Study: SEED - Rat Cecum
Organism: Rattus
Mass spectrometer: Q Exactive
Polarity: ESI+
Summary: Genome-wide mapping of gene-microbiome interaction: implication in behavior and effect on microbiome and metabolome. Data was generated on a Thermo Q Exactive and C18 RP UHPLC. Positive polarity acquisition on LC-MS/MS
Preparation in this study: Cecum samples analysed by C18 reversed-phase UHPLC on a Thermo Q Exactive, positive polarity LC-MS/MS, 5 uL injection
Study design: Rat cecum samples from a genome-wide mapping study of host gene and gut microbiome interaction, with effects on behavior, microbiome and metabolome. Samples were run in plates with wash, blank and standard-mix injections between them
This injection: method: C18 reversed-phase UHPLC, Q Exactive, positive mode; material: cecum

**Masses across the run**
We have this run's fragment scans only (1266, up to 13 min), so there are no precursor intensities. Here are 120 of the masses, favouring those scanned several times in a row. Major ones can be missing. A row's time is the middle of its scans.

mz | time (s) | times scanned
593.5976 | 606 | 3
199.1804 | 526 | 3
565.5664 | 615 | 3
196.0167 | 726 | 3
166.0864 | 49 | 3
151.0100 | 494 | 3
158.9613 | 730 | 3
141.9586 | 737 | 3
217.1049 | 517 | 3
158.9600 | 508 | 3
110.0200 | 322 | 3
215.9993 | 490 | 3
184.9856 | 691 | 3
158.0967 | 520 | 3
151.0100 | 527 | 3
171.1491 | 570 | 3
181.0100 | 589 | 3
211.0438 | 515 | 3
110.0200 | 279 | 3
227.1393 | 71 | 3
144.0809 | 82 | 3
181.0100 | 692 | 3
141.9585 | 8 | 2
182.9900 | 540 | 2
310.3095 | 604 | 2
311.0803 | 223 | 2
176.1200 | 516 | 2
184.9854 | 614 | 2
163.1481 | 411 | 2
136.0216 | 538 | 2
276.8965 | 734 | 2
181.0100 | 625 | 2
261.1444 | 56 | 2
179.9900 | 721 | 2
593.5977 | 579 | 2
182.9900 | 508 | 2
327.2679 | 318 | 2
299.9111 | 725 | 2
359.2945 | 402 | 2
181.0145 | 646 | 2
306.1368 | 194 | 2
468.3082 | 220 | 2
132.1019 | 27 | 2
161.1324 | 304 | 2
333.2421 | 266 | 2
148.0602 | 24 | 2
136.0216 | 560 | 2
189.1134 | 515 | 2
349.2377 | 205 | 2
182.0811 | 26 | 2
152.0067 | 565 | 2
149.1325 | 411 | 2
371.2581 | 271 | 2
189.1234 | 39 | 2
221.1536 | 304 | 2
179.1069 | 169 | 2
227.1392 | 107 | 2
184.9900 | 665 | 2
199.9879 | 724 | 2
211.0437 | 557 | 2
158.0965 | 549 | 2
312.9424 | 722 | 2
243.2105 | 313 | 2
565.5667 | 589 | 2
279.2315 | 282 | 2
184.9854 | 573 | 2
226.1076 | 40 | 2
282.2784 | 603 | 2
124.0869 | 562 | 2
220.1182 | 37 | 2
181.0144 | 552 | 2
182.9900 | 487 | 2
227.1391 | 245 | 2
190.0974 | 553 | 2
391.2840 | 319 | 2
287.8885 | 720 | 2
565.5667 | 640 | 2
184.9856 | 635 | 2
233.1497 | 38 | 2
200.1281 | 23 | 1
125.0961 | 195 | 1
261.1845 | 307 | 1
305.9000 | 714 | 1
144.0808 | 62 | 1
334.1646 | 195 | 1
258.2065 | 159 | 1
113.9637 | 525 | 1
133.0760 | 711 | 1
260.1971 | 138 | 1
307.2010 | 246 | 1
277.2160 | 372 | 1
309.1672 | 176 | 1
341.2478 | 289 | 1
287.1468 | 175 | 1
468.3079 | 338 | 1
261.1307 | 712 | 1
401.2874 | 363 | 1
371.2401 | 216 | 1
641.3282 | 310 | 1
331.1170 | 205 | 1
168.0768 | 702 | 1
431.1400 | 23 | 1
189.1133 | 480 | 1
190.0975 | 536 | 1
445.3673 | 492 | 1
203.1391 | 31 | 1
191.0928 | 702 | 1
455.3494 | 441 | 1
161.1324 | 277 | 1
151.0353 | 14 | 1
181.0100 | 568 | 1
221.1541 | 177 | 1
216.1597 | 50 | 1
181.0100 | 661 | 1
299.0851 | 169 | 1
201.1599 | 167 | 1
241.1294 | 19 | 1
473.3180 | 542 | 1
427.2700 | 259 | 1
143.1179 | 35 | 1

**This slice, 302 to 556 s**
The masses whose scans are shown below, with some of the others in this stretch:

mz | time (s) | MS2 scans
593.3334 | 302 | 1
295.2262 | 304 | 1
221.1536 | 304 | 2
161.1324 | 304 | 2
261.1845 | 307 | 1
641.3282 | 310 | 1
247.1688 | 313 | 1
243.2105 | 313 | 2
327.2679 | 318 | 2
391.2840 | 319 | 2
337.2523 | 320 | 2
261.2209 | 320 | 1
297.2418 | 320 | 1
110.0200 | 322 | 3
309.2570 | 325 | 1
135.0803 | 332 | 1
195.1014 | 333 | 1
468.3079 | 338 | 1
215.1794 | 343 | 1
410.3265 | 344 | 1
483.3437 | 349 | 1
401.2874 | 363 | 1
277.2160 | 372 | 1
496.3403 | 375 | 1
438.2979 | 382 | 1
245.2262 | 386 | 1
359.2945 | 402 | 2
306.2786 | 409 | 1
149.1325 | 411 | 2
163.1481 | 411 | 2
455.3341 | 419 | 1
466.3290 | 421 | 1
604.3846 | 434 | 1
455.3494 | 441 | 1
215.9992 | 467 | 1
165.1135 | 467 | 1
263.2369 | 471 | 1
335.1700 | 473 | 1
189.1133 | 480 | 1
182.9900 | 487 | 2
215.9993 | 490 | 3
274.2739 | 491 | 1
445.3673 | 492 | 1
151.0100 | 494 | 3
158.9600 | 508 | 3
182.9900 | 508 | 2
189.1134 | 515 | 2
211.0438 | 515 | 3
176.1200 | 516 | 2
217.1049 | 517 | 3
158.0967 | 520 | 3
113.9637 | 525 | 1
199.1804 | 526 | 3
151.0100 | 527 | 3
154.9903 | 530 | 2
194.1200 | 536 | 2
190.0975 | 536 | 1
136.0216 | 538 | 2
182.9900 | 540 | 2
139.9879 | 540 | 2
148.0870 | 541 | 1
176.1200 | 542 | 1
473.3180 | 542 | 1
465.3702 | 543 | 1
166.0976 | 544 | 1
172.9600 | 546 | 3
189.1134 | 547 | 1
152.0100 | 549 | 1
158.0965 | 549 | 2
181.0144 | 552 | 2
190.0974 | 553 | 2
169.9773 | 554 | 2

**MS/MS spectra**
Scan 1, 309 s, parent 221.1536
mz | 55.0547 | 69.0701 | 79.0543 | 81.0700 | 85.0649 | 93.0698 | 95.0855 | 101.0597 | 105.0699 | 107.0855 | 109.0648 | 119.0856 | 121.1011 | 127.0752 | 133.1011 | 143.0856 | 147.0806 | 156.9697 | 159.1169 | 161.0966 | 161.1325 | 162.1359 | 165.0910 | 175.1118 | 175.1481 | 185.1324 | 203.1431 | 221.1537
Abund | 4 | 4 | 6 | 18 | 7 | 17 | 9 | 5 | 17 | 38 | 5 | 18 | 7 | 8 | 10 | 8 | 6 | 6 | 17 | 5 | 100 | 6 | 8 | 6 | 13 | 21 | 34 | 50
Composition C14H21O2+; not identified further.
Annotated peaks:
- 55.0547 C4H7+
- 69.0701 C5H9+
- 79.0543 C6H7+
- 81.0700 C6H9+
- 85.0649 C5H9O+
- 93.0698 C7H9+
- 95.0855 C7H11+
- 101.0597 C5H9O2+
- 105.0699 C8H9+
- 107.0855 C8H11+
- 109.0648 C7H9O+
- 119.0856 C9H11+
- 121.1011 C9H13+
- 127.0752 C7H11O2+
- 133.1011 C10H13+
- 143.0856 C11H11+
- 147.0806 C10H11O+
- 159.1169 C12H15+
- 161.0966 C11H13O+
- 161.1325 C12H17+
- 165.0910 C10H13O2+
- 175.1118 C12H15O+
- 175.1481 C13H19+
- 185.1324 C14H17+
- 203.1431 C14H19O+
- 221.1537 C14H21O2+ (precursor)

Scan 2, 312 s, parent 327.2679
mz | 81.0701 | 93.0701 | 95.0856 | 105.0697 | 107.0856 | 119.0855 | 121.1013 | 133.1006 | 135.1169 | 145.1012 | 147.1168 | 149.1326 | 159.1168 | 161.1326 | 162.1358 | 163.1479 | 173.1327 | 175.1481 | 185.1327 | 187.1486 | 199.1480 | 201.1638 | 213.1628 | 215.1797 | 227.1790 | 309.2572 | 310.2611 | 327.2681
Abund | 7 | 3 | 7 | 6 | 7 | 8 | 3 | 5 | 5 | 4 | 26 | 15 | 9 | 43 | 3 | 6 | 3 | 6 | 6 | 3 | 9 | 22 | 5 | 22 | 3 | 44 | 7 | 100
Composition C23H35O+; not identified further.
Candidates for C23H34O [M+H]+, with the chance of each:
- C=C1C=CCC23CCC4C(CCC5CC(O)CCC54C)C2CCC13 0.07
- C#CC(C)C1CCC2C3CC=C4CC(O)CCC4(C)C3CCC12C 0.06
- CC1CC(O)CC2CCC3=C4CCC5CCCCC5C4=CCC3C12 0.03
- something else 0.84
Annotated peaks:
- 81.0701 C6H9+
- 93.0701 C7H9+
- 95.0856 C7H11+
- 105.0697 C8H9+
- 107.0856 C8H11+
- 119.0855 C9H11+
- 121.1013 C9H13+
- 133.1006 C10H13+
- 135.1169 C10H15+
- 145.1012 C11H13+
- 147.1168 C11H15+
- 149.1326 C11H17+
- 159.1168 C12H15+
- 161.1326 C12H17+
- 163.1479 C12H19+
- 173.1327 C13H17+
- 175.1481 C13H19+
- 185.1327 C14H17+
- 187.1486 C14H19+
- 199.1480 C15H19+
- 201.1638 C15H21+
- 215.1797 C16H23+
- 227.1790 C17H23+
- 309.2572 C23H33+
- 327.2681 C23H35O+ (precursor)

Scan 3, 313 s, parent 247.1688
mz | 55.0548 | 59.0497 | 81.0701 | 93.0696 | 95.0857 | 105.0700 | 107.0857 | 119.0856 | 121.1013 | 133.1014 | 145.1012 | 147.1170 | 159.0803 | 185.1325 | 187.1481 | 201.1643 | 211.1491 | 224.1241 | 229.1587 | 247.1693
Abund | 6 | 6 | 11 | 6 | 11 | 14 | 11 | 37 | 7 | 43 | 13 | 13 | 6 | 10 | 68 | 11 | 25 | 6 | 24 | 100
Composition C16H23O2+; not identified further.
Annotated peaks:
- 55.0548 C4H7+
- 59.0497 C3H7O+
- 81.0701 C6H9+
- 93.0696 C7H9+
- 95.0857 C7H11+
- 105.0700 C8H9+
- 107.0857 C8H11+
- 119.0856 C9H11+
- 121.1013 C9H13+
- 133.1014 C10H13+
- 145.1012 C11H13+
- 147.1170 C11H15+
- 159.0803 C11H11O+
- 185.1325 C14H17+
- 187.1481 C14H19+
- 201.1643 C15H21+
- 211.1491 C16H19+
- 229.1587 C16H21O+
- 247.1693 C16H23O2+ (precursor)

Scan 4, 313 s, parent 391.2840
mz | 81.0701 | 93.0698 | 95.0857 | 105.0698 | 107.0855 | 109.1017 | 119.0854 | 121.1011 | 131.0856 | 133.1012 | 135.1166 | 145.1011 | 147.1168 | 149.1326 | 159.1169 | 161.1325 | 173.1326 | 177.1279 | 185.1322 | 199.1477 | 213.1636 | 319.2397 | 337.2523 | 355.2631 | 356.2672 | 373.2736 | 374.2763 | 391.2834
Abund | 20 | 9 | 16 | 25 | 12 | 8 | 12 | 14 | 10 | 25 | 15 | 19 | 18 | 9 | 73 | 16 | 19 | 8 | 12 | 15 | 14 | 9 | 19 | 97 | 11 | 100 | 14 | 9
Likely formula C24H38O4 ([M+H]+, ion C24H39O4+). Likely class: Steroids and steroid derivatives.
Candidates for C24H38O4 [M+H]+, with the chance of each:
- CC(CCC(=O)O)C1CCC2C3CC(=O)C4CC(O)CCC4(C)C3CCC12C 0.09
- 3beta,7beta-Dihydroxychol-5-en-24-oic Acid, CC(CCC(=O)O)C1CCC2C3C(O)C=C4CC(O)CCC4(C)C3CCC12C 0.05
- something else 0.86
Annotated peaks:
- 81.0701 C6H9+
- 93.0698 C7H9+
- 95.0857 C7H11+
- 105.0698 C8H9+
- 107.0855 C8H11+
- 109.1017 C8H13+
- 119.0854 C9H11+
- 121.1011 C9H13+
- 131.0856 C10H11+
- 133.1012 C10H13+
- 135.1166 C10H15+
- 145.1011 C11H13+
- 147.1168 C11H15+
- 149.1326 C11H17+
- 159.1169 C12H15+
- 161.1325 C12H17+
- 173.1326 C13H17+
- 177.1279 C12H17O+
- 185.1322 C14H17+
- 199.1477 C15H19+
- 213.1636 C16H21+
- 337.2523 C24H33O+
- 355.2631 C24H35O2+
- 373.2736 C24H37O3+
- 391.2834 C24H39O4+ (precursor)

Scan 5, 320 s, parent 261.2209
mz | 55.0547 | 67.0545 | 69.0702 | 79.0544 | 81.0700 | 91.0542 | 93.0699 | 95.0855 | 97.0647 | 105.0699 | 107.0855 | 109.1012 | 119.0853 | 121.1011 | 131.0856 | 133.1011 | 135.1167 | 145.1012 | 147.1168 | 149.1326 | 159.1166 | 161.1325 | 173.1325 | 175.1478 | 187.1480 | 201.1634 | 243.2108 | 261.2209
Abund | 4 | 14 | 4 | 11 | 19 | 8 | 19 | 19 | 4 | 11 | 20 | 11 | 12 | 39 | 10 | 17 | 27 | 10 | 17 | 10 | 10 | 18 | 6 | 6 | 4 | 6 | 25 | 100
Composition C18H29O+; not identified further.
Annotated peaks:
- 55.0547 C4H7+
- 67.0545 C5H7+
- 69.0702 C5H9+
- 79.0544 C6H7+
- 81.0700 C6H9+
- 91.0542 C7H7+
- 93.0699 C7H9+
- 95.0855 C7H11+
- 97.0647 C6H9O+
- 105.0699 C8H9+
- 107.0855 C8H11+
- 109.1012 C8H13+
- 119.0853 C9H11+
- 121.1011 C9H13+
- 131.0856 C10H11+
- 133.1011 C10H13+
- 135.1167 C10H15+
- 145.1012 C11H13+
- 147.1168 C11H15+
- 149.1326 C11H17+
- 159.1166 C12H15+
- 161.1325 C12H17+
- 173.1325 C13H17+
- 175.1478 C13H19+
- 187.1480 C14H19+
- 201.1634 C15H21+
- 243.2108 C18H27+
- 261.2209 C18H29O+ (precursor)

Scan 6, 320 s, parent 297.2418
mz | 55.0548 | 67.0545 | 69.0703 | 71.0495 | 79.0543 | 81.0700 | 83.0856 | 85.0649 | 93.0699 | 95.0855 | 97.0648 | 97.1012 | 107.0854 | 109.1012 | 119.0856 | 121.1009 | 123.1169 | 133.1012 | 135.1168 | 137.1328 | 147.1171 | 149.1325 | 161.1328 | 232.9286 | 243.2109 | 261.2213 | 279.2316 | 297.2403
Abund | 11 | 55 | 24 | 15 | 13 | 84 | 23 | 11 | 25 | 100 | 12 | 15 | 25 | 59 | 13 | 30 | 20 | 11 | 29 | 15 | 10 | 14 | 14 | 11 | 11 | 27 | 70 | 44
Composition C18H33O3+; not identified further.
Annotated peaks:
- 55.0548 C4H7+
- 67.0545 C5H7+
- 69.0703 C5H9+
- 71.0495 C4H7O+
- 79.0543 C6H7+
- 81.0700 C6H9+
- 83.0856 C6H11+
- 85.0649 C5H9O+
- 93.0699 C7H9+
- 95.0855 C7H11+
- 97.0648 C6H9O+
- 97.1012 C7H13+
- 107.0854 C8H11+
- 109.1012 C8H13+
- 119.0856 C9H11+
- 121.1009 C9H13+
- 123.1169 C9H15+
- 133.1012 C10H13+
- 135.1168 C10H15+
- 137.1328 C10H17+
- 147.1171 C11H15+
- 149.1325 C11H17+
- 161.1328 C12H17+
- 243.2109 C18H27+
- 261.2213 C18H29O+
- 279.2316 C18H31O2+
- 297.2403 C18H33O3+ (precursor)

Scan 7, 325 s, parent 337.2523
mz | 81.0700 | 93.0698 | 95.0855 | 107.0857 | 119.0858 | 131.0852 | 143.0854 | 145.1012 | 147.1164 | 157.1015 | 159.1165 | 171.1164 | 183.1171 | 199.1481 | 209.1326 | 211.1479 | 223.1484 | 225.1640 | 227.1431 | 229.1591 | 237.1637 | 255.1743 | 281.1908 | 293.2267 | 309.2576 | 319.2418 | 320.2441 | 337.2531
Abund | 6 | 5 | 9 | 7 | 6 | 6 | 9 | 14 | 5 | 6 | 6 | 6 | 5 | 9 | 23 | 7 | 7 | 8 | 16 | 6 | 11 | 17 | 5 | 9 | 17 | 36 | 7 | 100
Composition C24H33O+; not identified further.
Annotated peaks:
- 81.0700 C6H9+
- 93.0698 C7H9+
- 95.0855 C7H11+
- 107.0857 C8H11+
- 119.0858 C9H11+
- 131.0852 C10H11+
- 143.0854 C11H11+
- 145.1012 C11H13+
- 147.1164 C11H15+
- 157.1015 C12H13+
- 159.1165 C12H15+
- 171.1164 C13H15+
- 183.1171 C14H15+
- 199.1481 C15H19+
- 209.1326 C16H17+
- 211.1479 C16H19+
- 223.1484 C17H19+
- 225.1640 C17H21+
- 227.1431 C16H19O+
- 229.1591 C16H21O+
- 237.1637 C18H21+
- 255.1743 C18H23O+
- 281.1908 C20H25O+
- 293.2267 C22H29+
- 309.2576 C23H33+
- 319.2418 C24H31+
- 337.2531 C24H33O+ (precursor)

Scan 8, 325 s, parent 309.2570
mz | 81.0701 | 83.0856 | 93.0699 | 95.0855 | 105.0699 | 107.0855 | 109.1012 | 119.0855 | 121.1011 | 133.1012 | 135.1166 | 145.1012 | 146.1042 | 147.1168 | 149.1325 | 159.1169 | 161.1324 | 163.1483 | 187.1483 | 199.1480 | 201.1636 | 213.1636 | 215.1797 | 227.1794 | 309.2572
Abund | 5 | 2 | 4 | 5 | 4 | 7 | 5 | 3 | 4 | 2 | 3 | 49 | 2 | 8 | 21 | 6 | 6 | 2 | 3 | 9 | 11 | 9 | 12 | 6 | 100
Composition C23H33+; not identified further. May be an in-source fragment.
Annotated peaks:
- 81.0701 C6H9+
- 83.0856 C6H11+
- 93.0699 C7H9+
- 95.0855 C7H11+
- 105.0699 C8H9+
- 107.0855 C8H11+
- 109.1012 C8H13+
- 119.0855 C9H11+
- 121.1011 C9H13+
- 133.1012 C10H13+
- 135.1166 C10H15+
- 145.1012 C11H13+
- 147.1168 C11H15+
- 149.1325 C11H17+
- 159.1169 C12H15+
- 161.1324 C12H17+
- 163.1483 C12H19+
- 187.1483 C14H19+
- 199.1480 C15H19+
- 201.1636 C15H21+
- 213.1636 C16H21+
- 215.1797 C16H23+
- 227.1794 C17H23+
- 309.2572 C23H33+ (precursor)

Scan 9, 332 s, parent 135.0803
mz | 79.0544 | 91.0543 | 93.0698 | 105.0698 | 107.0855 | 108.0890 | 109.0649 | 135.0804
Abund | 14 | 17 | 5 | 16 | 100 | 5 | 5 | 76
Likely formula C9H10O ([M+H]+, ion C9H11O+).
Candidates for C9H10O [M+H]+, with the chance of each:
- 3,4-Dimethylbenzaldehyde, Cc1ccc(C=O)cc1C 0.15
- 2,4-Dimethylbenzaldehyde, Cc1ccc(C=O)c(C)c1 0.07
- 3,5-Dimethylbenzaldehyde, Cc1cc(C)cc(C=O)c1 0.04
- something else 0.74
Annotated peaks:
- 79.0544 C6H7+
- 91.0543 C7H7+
- 93.0698 C7H9+
- 105.0698 C8H9+
- 107.0855 C8H11+
- 109.0649 C7H9O+
- 135.0804 C9H11O+ (precursor)

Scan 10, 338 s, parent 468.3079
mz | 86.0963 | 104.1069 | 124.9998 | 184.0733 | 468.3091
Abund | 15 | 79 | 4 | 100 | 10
LPC 14:0, C22H46NO7P, [M+H]+; lysophosphatidylcholine by its class-specific fragments. Branching and the place of the chain on the backbone are not determined.
Annotated peaks:
- 86.0963 C5H12N+
- 104.1069 C5H14NO+
- 124.9998 C2H6O4P+
- 184.0733 C5H15NO4P+
- 468.3091 C22H47NO7P+ (precursor)

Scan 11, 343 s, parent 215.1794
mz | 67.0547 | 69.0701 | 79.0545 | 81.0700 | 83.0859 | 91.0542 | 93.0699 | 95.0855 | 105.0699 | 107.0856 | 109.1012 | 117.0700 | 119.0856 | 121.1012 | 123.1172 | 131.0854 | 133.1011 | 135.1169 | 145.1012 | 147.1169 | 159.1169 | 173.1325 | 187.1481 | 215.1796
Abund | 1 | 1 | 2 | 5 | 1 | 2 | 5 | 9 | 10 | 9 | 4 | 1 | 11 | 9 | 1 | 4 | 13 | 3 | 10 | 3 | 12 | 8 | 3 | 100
Composition C16H23+; not identified further.
Annotated peaks:
- 67.0547 C5H7+
- 69.0701 C5H9+
- 79.0545 C6H7+
- 81.0700 C6H9+
- 83.0859 C6H11+
- 91.0542 C7H7+
- 93.0699 C7H9+
- 95.0855 C7H11+
- 105.0699 C8H9+
- 107.0856 C8H11+
- 109.1012 C8H13+
- 117.0700 C9H9+
- 119.0856 C9H11+
- 121.1012 C9H13+
- 123.1172 C9H15+
- 131.0854 C10H11+
- 133.1011 C10H13+
- 135.1169 C10H15+
- 145.1012 C11H13+
- 147.1169 C11H15+
- 159.1169 C12H15+
- 173.1325 C13H17+
- 187.1481 C14H19+
- 215.1796 C16H23+ (precursor)

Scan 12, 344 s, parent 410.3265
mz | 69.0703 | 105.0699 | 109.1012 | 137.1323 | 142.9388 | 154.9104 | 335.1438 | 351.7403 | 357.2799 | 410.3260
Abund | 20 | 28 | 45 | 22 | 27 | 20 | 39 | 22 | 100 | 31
Composition C24H44NO4+; not identified further.
Candidates for C24H40O4 [M+NH4]+, with the chance of each:
- Hyodeoxycholic acid, CC(CCC(=O)O)C1CCC2C3CC(O)C4CC(O)CCC4(C)C3CCC12C 0.29
- Isodeoxycholic acid, CC(CCC(=O)O)C1CCC2C3C(O)CC4CCCCC4(C)C3CC(O)C12C 0.04
- CC(CC(O)(O)C(=O)O)C1CCC2C3CCC4CCCCC4(C)C3CCC12C 0.04
- Deoxycholic acid, CC(CCC(=O)O)C1CCC2C3CCC4CC(O)CCC4(C)C3CC(O)C12C 0.03
- something else 0.60
Annotated peaks:
- 69.0703 C5H9+
- 105.0699 C8H9+
- 109.1012 C8H13+
- 137.1323 C10H17+
- 357.2799 C24H37O2+
- 410.3260 C24H44NO4+ (precursor)

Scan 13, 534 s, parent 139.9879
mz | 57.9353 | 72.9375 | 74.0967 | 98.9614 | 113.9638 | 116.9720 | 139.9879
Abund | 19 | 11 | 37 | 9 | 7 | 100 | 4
Likely inorganic or metal-containing ion. A better scan would help confirm this.

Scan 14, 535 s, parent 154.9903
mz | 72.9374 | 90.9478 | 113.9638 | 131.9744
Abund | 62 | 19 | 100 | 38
Likely inorganic or metal-containing ion.

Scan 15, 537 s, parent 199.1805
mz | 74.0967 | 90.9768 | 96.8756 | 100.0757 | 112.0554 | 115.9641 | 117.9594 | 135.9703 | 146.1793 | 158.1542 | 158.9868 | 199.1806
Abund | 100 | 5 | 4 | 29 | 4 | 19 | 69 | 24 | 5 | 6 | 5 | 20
Likely formula C11H22N2O ([M+H]+, ion C11H23N2O+).
Candidates for C11H22N2O [M+H]+, with the chance of each:
- 3-cyclohexyl-1,1-diethylurea, CCN(CC)C(=O)NC1CCCCC1 0.49
- something else 0.51
Annotated peaks:
- 74.0967 C4H12N+
- 100.0757 C5H10NO+
- 158.1542 C9H20NO+
- 199.1806 C11H23N2O+ (precursor)

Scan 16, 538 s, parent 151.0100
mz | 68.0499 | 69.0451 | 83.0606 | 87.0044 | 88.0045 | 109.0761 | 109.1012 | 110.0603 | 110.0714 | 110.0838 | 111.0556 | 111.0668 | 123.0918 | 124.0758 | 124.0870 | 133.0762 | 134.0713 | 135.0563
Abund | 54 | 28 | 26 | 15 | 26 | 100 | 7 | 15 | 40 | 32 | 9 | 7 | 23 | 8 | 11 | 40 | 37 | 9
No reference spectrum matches. No confident formula.

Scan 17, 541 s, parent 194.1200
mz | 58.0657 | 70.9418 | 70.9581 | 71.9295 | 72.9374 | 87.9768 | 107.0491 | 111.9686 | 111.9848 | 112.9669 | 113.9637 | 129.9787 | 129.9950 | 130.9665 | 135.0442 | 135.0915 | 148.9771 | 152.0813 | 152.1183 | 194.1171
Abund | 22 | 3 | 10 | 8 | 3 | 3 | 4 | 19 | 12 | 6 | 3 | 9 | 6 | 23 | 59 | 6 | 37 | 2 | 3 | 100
Likely formula C11H15NO2 ([M+H]+, ion C11H16NO2+).

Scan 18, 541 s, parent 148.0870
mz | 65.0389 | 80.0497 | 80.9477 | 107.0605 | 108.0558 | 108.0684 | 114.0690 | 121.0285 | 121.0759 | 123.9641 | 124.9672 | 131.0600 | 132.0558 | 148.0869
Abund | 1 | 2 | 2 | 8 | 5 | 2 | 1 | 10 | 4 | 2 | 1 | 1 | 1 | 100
Composition C8H10N3+; not identified further.
Annotated peaks:
- 65.0389 C5H5+
- 80.0497 C5H6N+
- 107.0605 C6H7N2+
- 108.0558 C5H6N3+
- 108.0684 C6H8N2+•
- 121.0759 C7H9N2+
- 131.0600 C8H7N2+
- 132.0558 C7H6N3+
- 148.0869 C8H10N3+ (precursor)

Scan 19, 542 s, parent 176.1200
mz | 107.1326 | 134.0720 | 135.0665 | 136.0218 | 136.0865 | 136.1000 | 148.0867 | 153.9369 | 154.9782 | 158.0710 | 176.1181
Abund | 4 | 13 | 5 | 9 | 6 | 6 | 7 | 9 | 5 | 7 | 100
Tentative composition C10H14N3+.

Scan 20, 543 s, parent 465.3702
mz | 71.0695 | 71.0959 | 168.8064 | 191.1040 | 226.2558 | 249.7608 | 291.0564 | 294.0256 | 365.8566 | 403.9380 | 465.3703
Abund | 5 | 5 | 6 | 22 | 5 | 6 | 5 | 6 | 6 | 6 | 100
Tentative composition C30H50NaO2+.

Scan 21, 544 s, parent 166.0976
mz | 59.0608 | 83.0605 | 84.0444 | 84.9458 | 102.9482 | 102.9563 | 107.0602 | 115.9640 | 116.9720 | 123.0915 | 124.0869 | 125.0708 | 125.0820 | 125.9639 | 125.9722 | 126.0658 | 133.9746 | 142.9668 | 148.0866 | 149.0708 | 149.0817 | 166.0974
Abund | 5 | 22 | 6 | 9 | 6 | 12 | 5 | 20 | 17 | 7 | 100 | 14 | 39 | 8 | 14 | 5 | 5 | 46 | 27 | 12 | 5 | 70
Likely formula C8H11N3O ([M+H]+, ion C8H12N3O+).
Annotated peaks:
- 59.0608 C2H7N2+
- 83.0605 C4H7N2+
- 84.0444 C4H6NO+
- 107.0602 C6H7N2+
- 123.0915 C7H11N2+
- 124.0869 C6H10N3+
- 125.0708 C6H9N2O+
- 126.0658 C5H8N3O+
- 148.0866 C8H10N3+
- 149.0708 C8H9N2O+
- 166.0974 C8H12N3O+ (precursor)

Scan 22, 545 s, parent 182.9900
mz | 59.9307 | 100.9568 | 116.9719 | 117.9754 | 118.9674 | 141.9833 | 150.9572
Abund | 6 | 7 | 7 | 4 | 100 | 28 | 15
Likely inorganic or metal-containing ion.

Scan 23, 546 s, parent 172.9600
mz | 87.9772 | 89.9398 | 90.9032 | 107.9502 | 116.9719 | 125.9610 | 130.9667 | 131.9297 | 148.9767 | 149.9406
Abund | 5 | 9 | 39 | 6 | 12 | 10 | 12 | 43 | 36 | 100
Likely inorganic or metal-containing ion.

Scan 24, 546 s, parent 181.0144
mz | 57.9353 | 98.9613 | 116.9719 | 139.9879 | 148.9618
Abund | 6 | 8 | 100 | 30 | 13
Likely inorganic or metal-containing ion.

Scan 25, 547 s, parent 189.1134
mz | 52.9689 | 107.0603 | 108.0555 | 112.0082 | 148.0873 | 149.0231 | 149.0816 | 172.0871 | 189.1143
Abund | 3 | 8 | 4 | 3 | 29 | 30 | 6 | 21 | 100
Composition C10H13N4+; not identified further.
Annotated peaks:
- 107.0603 C6H7N2+
- 108.0555 C5H6N3+
- 148.0873 C8H10N3+
- 149.0816 C7H9N4+
- 172.0871 C10H10N3+
- 189.1143 C10H13N4+ (precursor)

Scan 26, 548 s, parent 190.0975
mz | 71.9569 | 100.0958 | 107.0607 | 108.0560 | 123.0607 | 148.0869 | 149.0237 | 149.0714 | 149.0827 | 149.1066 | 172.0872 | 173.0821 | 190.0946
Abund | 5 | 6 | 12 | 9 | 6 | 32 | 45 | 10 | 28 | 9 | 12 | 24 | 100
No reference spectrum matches. No confident formula. Precursor loses H2O to 172.0872, C2H2O to 148.0869. Fragments with one fitting formula: 172.0872 C10H10N3+, 148.0869 C8H10N3+, 108.0560 C5H6N3+, 107.0607 C6H7N2+.

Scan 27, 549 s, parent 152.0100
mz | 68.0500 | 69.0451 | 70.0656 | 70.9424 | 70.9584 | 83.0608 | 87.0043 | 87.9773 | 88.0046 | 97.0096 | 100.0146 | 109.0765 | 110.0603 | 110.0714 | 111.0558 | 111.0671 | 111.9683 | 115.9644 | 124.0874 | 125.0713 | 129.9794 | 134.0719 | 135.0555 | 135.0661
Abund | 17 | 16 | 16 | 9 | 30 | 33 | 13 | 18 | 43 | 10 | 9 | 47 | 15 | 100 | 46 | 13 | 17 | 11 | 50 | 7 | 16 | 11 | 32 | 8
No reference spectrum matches. No confident formula. Fragments with one fitting formula: 68.0500 C4H6N+.

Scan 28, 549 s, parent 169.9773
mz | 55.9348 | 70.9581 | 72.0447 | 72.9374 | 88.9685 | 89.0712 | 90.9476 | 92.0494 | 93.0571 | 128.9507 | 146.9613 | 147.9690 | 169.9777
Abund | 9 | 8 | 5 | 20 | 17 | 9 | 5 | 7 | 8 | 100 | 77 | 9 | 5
Likely inorganic or metal-containing ion.

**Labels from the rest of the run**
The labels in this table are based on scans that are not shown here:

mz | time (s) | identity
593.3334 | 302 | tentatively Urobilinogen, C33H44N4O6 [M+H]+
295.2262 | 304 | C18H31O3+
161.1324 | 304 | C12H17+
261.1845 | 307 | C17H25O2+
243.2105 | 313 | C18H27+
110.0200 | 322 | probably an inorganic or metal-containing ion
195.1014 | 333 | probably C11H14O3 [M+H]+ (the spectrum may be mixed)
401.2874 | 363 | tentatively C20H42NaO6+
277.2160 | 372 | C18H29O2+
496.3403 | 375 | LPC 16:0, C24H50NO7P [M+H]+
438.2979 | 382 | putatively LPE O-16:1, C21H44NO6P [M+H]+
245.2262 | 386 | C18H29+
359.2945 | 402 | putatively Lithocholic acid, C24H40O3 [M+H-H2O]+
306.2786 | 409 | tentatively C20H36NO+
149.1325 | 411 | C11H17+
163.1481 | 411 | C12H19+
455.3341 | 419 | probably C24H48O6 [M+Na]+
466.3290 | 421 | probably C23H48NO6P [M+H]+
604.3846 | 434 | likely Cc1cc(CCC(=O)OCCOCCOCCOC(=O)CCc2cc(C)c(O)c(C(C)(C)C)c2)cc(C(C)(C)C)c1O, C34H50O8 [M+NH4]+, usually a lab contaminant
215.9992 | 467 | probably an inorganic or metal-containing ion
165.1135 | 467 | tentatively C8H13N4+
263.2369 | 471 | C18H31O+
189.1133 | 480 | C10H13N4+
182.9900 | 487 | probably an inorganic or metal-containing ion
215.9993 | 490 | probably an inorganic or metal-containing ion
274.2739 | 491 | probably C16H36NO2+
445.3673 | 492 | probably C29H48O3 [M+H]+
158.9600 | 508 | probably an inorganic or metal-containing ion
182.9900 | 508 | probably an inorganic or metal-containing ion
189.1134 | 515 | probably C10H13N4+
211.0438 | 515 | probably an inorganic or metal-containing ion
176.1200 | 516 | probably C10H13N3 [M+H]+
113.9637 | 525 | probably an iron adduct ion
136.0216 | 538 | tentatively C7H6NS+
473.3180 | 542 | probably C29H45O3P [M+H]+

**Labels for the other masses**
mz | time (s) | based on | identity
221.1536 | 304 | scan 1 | C14H21O2+
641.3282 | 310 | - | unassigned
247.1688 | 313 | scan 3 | C16H23O2+
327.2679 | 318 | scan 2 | C23H35O+
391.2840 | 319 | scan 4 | probably C24H38O4 [M+H]+
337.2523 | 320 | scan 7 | C24H33O+
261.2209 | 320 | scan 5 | C18H29O+
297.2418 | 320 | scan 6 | C18H33O3+
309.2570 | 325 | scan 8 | probably C23H33+
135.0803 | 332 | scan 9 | probably C9H10O [M+H]+
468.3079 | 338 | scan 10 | LPC 14:0, C22H46NO7P [M+H]+
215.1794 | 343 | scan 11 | C16H23+
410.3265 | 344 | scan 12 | C24H44NO4+
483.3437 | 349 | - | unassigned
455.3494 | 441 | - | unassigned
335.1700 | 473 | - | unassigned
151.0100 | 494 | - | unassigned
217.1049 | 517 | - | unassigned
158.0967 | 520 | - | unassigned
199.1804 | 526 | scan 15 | probably C11H22N2O [M+H]+
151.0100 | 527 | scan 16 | unassigned
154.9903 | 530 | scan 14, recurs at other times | probably an inorganic or metal-containing ion (perhaps background, or a peak's tail)
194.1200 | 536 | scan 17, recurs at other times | probably C11H15NO2 [M+H]+ (perhaps background, or a peak's tail)
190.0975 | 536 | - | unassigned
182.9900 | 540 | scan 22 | probably an inorganic or metal-containing ion
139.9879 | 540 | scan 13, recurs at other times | probably an inorganic or metal-containing ion (perhaps background, or a peak's tail)
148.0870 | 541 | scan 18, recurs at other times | C8H10N3+ (perhaps background, or a peak's tail)
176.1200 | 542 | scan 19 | tentatively C10H14N3+
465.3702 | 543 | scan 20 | tentatively C30H50NaO2+
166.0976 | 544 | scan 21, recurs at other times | probably C8H11N3O [M+H]+ (perhaps background, or a peak's tail)
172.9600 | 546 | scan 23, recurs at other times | probably an inorganic or metal-containing ion (perhaps background, or a peak's tail)
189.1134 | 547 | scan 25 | C10H13N4+
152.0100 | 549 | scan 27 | unassigned
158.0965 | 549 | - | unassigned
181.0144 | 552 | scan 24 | probably an inorganic or metal-containing ion
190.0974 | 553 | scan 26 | unassigned
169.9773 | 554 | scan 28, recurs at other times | probably an inorganic or metal-containing ion (perhaps background, or a peak's tail)